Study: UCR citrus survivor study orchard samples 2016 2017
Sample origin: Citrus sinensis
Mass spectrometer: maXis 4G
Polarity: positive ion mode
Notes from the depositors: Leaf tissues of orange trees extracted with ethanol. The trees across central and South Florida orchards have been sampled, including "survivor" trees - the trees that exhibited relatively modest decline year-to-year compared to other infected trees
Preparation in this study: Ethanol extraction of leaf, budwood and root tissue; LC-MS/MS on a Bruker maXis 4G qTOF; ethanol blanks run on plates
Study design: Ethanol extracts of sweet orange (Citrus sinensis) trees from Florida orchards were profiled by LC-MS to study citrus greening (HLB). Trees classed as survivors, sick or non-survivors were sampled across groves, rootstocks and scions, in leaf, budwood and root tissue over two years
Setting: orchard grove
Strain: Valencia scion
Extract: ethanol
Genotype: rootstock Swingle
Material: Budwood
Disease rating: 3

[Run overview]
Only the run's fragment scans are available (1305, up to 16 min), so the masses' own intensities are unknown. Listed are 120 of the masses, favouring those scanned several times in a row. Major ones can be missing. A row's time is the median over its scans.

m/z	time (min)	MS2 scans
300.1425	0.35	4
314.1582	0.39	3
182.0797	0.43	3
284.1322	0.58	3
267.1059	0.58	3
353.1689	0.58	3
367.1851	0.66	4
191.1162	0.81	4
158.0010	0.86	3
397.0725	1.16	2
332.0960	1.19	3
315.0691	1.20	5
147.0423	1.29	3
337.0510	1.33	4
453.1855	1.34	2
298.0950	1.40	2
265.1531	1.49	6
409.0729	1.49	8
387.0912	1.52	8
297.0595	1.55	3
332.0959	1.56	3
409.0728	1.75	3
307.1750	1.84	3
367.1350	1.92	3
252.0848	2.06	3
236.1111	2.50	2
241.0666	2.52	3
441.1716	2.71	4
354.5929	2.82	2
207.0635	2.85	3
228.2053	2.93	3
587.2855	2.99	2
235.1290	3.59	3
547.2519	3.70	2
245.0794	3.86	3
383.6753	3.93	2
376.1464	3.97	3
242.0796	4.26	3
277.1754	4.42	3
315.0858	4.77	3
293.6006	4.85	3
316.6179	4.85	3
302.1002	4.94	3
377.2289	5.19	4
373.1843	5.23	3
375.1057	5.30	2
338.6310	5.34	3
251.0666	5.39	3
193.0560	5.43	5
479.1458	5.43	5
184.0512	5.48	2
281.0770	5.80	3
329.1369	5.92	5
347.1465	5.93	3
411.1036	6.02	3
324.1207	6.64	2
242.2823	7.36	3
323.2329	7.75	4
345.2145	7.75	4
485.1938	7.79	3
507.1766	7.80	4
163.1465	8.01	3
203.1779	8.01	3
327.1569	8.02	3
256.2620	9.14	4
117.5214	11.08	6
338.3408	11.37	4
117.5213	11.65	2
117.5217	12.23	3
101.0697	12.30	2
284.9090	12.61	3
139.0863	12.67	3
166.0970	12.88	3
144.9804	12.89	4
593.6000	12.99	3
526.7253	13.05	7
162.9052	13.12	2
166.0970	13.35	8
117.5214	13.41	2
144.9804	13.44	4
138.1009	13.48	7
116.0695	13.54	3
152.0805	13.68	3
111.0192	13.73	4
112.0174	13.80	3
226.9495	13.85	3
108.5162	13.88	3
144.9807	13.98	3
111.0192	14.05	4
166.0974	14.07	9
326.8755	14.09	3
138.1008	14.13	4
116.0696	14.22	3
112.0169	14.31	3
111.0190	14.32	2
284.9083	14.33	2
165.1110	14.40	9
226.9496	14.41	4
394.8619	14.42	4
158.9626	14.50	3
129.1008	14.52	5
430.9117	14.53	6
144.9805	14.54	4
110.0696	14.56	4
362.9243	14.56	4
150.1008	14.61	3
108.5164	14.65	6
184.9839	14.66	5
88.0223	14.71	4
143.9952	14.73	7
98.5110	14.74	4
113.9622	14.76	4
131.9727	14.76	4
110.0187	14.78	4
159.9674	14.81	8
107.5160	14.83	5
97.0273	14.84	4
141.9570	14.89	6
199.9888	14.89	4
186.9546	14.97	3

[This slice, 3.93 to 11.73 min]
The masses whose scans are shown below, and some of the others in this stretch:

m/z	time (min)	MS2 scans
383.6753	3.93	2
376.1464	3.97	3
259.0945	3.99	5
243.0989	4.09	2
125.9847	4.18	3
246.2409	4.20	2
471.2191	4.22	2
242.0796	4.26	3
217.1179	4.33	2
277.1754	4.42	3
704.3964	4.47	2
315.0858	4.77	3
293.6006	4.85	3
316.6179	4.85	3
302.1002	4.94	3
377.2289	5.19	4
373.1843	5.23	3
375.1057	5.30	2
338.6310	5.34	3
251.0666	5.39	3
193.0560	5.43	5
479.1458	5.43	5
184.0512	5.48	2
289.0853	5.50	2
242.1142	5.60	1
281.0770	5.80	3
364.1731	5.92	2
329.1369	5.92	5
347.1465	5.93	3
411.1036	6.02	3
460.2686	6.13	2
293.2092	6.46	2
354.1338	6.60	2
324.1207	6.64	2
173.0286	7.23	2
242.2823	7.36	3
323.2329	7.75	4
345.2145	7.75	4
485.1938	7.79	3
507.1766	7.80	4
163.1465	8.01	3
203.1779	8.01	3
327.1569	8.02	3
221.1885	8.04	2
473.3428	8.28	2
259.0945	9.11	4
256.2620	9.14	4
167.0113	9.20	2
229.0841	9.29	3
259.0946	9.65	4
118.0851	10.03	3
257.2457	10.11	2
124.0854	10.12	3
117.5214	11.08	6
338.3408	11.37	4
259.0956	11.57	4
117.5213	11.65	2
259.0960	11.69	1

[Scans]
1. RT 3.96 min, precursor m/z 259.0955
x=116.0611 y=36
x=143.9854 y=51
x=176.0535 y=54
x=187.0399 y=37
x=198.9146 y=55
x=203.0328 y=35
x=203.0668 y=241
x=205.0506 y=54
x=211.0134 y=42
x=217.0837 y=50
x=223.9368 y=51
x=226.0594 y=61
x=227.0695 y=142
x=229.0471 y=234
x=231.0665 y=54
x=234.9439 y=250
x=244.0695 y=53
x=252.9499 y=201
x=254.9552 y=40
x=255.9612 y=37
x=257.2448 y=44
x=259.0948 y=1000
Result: Ion formula C15H15O4+; adduct and structure open. A better scan would help confirm this.

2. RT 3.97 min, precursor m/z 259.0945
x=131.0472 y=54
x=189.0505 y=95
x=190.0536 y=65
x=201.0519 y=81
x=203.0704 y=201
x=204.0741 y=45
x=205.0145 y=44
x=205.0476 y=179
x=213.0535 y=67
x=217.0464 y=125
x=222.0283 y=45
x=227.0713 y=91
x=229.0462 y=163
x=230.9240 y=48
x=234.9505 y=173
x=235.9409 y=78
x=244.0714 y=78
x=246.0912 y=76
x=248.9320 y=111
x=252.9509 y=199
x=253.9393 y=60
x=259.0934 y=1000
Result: Losses from the precursor: C3H6 to 217.0464, C2H6O to 213.0535.

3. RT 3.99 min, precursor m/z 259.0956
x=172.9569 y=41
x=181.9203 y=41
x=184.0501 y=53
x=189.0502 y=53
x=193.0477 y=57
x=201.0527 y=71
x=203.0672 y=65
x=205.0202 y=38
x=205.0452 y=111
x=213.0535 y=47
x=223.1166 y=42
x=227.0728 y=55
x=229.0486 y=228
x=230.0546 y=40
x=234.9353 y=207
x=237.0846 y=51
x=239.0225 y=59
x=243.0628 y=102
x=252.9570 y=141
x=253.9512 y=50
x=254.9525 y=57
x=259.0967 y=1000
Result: Best ion formula, uncertain: C15H15O4+.

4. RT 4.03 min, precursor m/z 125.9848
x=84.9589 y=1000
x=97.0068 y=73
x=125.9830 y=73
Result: Likely inorganic or metal-containing ion.

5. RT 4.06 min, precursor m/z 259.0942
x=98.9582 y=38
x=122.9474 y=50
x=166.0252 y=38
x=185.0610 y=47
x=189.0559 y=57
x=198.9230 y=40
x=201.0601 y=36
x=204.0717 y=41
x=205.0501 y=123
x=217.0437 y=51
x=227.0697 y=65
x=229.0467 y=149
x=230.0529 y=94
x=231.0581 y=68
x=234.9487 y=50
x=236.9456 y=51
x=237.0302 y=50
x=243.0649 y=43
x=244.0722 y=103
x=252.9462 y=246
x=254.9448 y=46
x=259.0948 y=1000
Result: Ion formula C15H15O4+; adduct and structure open. A better scan would help confirm this.

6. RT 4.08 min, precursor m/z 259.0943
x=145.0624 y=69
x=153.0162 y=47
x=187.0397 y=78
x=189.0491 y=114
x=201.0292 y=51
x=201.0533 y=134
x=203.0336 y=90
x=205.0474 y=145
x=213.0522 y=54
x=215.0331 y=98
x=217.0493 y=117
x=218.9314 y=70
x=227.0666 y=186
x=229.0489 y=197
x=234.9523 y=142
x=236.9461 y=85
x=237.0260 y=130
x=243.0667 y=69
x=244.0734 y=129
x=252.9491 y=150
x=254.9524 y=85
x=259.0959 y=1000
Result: Ion formula C15H15O4+; adduct and structure open. A better scan would help confirm this.

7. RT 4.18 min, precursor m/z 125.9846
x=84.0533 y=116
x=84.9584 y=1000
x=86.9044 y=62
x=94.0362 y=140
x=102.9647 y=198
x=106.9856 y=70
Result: Likely inorganic or metal-containing ion. A better scan would help confirm this.

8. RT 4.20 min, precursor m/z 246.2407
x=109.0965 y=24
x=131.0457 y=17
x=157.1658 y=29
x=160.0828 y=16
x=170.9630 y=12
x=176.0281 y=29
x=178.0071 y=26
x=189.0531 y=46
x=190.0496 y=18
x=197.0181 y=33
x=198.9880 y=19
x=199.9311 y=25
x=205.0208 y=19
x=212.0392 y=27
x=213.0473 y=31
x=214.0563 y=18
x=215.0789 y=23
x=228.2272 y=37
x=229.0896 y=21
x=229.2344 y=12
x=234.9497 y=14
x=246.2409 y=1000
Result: Best ion formula, uncertain: C14H32NO2+. A better scan would help confirm this.

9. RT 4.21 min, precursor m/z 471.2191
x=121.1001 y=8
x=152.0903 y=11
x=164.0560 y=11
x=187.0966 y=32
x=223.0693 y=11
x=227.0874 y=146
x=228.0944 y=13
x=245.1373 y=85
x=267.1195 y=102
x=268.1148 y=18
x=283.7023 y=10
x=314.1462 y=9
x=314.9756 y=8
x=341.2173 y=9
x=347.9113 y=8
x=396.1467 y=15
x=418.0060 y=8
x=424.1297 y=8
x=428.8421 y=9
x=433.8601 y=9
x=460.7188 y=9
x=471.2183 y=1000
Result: Likely formula C21H36O10 ([M+Na]+, ion C21H36NaO10+). A better scan would help confirm this.
Peaks: 121.1001: C9H13+; 187.0966: C9H15O4+; 227.0874: C9H16NaO5+; 267.1195: C12H20NaO5+; 341.2173: C15H33O8+; 471.2183: precursor

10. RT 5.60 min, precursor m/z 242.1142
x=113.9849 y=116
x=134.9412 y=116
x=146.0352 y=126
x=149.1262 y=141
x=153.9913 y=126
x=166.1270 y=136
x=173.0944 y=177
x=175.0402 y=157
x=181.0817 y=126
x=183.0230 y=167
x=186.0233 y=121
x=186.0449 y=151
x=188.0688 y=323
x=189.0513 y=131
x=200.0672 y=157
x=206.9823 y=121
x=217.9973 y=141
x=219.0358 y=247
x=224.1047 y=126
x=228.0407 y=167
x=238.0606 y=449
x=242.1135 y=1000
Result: Losses from the precursor: H2O to 224.1047, C3H6 to 200.0672.

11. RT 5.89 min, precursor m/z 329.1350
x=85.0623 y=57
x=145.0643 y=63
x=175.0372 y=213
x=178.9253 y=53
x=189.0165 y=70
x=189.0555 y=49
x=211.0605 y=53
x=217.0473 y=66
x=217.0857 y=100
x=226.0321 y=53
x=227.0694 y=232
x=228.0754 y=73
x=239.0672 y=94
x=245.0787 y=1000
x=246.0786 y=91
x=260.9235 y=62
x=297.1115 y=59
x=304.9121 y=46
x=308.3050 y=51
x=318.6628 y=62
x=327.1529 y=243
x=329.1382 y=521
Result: Best ion formula, uncertain: C17H22NaO5+.
Peaks: 145.0643: C10H9O+; 189.0555: C11H9O3+; 211.0605: C10H11O5+; 217.0857: C13H13O3+; 239.0672: C13H12NaO3+ loss of C4H10O2; 297.1115: C16H18NaO4+ loss of CH4O; 329.1382: precursor

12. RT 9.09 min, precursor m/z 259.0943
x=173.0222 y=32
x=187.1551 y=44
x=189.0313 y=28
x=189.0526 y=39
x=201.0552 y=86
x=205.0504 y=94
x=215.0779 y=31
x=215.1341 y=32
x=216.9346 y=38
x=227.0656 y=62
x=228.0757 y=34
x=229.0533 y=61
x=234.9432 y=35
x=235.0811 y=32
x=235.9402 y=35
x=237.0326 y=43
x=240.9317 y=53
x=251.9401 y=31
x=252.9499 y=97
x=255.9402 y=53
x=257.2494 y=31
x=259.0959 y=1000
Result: Ion formula C15H15O4+; adduct and structure open. A better scan would help confirm this.

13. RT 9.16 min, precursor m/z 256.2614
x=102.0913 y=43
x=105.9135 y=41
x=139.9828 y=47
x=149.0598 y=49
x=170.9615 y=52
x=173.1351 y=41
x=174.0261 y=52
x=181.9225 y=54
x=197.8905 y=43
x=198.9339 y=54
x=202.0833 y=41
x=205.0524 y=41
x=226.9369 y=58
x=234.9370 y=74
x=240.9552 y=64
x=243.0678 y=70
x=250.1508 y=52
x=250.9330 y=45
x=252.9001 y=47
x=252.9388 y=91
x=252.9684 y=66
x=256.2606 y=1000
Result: Best ion formula, uncertain: C16H34NO+. A better scan would help confirm this.

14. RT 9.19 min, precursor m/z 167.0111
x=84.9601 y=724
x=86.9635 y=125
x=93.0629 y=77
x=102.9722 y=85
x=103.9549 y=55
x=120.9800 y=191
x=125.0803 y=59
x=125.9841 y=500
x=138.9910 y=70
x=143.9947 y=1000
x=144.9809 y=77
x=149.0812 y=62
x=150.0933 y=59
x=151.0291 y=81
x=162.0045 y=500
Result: Likely inorganic or metal-containing ion.

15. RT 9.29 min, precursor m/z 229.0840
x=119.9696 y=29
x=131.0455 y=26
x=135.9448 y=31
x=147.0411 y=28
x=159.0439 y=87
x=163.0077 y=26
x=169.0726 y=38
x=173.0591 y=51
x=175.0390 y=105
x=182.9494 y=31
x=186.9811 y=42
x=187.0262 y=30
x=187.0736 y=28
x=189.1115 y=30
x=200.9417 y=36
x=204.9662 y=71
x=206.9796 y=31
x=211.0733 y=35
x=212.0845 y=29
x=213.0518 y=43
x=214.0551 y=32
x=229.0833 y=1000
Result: Losses from the precursor: H2O to 211.0733, C2H2O to 187.0736.

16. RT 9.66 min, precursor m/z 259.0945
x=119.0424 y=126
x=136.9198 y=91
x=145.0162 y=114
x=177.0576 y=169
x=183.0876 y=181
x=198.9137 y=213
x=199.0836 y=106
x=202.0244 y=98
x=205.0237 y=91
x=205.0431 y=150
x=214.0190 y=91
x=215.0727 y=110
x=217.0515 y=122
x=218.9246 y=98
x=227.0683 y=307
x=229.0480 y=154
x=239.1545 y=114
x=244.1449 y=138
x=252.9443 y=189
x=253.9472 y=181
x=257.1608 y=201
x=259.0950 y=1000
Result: Ion formula C15H15O4+; adduct and structure open. A better scan would help confirm this. Much of the strong signal is not assigned to this ion.

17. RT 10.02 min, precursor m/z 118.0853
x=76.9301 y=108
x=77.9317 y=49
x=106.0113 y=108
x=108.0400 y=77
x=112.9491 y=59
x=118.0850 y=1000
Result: Best ion formula, uncertain: C5H12NO2+. A better scan would help confirm this.

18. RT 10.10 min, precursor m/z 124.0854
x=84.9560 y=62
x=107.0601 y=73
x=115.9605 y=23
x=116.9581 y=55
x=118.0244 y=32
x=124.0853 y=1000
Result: Likely inorganic or metal-containing ion. A better scan would help confirm this.

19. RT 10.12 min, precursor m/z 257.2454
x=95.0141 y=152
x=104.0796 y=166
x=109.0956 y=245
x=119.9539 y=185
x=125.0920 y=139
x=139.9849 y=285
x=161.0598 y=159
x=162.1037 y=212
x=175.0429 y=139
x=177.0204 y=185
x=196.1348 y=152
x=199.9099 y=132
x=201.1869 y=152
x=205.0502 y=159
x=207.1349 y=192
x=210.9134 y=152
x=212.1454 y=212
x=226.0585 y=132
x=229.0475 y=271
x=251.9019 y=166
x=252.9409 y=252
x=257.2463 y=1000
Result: Best ion formula, uncertain: C16H33O2+. A better scan would help confirm this. Much of the strong signal is not assigned to this ion.

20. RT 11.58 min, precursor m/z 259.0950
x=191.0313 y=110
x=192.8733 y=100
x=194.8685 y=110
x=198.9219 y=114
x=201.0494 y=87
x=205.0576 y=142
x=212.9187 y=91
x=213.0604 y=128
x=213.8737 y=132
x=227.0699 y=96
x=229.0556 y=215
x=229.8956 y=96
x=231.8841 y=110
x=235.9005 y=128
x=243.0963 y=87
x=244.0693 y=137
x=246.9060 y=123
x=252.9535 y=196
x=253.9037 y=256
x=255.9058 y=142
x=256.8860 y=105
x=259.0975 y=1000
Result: Ion formula C15H15O4+; adduct and structure open. A better scan would help confirm this. Much of the strong signal is not assigned to this ion.

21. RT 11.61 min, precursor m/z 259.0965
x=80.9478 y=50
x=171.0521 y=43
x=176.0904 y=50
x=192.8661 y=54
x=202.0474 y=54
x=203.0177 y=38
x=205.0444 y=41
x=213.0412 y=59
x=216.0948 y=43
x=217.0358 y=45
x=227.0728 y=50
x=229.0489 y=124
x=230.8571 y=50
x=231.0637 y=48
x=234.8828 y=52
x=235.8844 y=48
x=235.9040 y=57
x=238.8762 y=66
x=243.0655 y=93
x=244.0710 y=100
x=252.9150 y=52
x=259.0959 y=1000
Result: Ion formula C15H15O4+; adduct and structure open.

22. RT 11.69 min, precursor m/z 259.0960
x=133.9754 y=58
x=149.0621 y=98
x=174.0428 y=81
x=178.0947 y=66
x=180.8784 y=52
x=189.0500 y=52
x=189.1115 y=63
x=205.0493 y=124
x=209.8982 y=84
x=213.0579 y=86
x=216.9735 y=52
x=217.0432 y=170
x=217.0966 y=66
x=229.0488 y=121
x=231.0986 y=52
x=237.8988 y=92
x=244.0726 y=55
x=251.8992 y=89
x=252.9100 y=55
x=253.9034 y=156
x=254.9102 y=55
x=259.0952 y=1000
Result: Ion formula C15H15O4+; adduct and structure open. A better scan would help confirm this.

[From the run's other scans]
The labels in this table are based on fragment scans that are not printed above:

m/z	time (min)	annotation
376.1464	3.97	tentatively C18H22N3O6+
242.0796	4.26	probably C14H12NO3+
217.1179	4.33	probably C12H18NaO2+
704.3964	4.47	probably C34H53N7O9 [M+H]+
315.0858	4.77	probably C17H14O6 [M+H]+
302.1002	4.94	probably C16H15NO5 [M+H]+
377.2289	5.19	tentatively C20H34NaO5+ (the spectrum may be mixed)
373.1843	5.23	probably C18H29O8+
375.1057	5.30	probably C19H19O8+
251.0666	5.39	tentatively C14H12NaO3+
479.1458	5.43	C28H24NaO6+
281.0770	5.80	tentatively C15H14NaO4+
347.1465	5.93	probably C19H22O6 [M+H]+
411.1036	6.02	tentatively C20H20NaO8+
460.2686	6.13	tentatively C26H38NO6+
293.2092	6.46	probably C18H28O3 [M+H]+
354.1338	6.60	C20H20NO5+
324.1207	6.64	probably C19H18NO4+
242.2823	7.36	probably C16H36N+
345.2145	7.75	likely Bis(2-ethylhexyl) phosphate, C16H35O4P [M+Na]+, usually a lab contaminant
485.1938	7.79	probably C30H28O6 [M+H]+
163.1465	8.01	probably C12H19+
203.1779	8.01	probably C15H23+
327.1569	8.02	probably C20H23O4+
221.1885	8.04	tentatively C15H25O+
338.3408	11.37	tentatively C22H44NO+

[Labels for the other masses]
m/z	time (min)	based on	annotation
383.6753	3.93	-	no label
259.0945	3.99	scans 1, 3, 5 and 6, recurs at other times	probably C15H15O4+ (perhaps background, or a peak's tail)
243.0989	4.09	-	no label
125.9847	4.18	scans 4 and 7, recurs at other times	probably an inorganic or metal-containing ion (perhaps background, or a peak's tail)
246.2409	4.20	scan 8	tentatively C14H32NO2+
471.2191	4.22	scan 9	probably C21H36O10 [M+Na]+
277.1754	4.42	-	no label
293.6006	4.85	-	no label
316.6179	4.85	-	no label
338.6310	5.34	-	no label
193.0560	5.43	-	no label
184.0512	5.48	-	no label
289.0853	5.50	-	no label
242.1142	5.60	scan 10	no label
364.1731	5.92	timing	probably [M+NH4]+ of the molecule that gives 347.1465 (C19H22O6)
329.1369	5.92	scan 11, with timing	tentatively C17H22NaO5+, though it may just be [M+H-H2O]+ of the molecule that gives 347.1465 (C19H22O6)
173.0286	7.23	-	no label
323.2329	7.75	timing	probably [M+H]+ of the molecule that gives 345.2145 (likely Bis(2-ethylhexyl) phosphate), usually a lab contaminant
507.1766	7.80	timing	probably [M+Na]+ of the molecule that gives 485.1938 (C30H28O6)
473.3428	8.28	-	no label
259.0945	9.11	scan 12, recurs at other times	probably C15H15O4+ (perhaps background, or a peak's tail)
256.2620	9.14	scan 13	tentatively C16H34NO+
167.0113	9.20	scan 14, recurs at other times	probably an inorganic or metal-containing ion (perhaps background, or a peak's tail)
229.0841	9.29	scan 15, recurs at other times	no label (perhaps background, or a peak's tail)
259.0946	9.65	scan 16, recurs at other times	probably C15H15O4+ (the spectrum may be mixed) (perhaps background, or a peak's tail)
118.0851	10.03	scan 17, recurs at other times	tentatively C5H12NO2+ (perhaps background, or a peak's tail)
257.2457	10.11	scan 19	tentatively C16H33O2+ (the spectrum may be mixed)
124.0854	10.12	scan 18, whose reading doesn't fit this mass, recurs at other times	no label (perhaps background, or a peak's tail)
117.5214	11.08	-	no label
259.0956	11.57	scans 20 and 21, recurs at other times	probably C15H15O4+ (the spectrum may be mixed) (perhaps background, or a peak's tail)
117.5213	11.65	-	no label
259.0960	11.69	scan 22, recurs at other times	probably C15H15O4+ (perhaps background, or a peak's tail)

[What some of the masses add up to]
- At 5.93 min, 2 masses probably come from one molecule, C19H22O6: 347.1465 [M+H]+ and 364.1731 [M+NH4]+.
- At 7.75 min, 2 masses probably come from one molecule, likely Bis(2-ethylhexyl) phosphate (C16H35O4P), usually a lab contaminant: 345.2145 [M+Na]+ and 323.2329 [M+H]+.
- At 7.79 min, 2 masses probably come from one molecule, C30H28O6: 485.1938 [M+H]+ and 507.1766 [M+Na]+.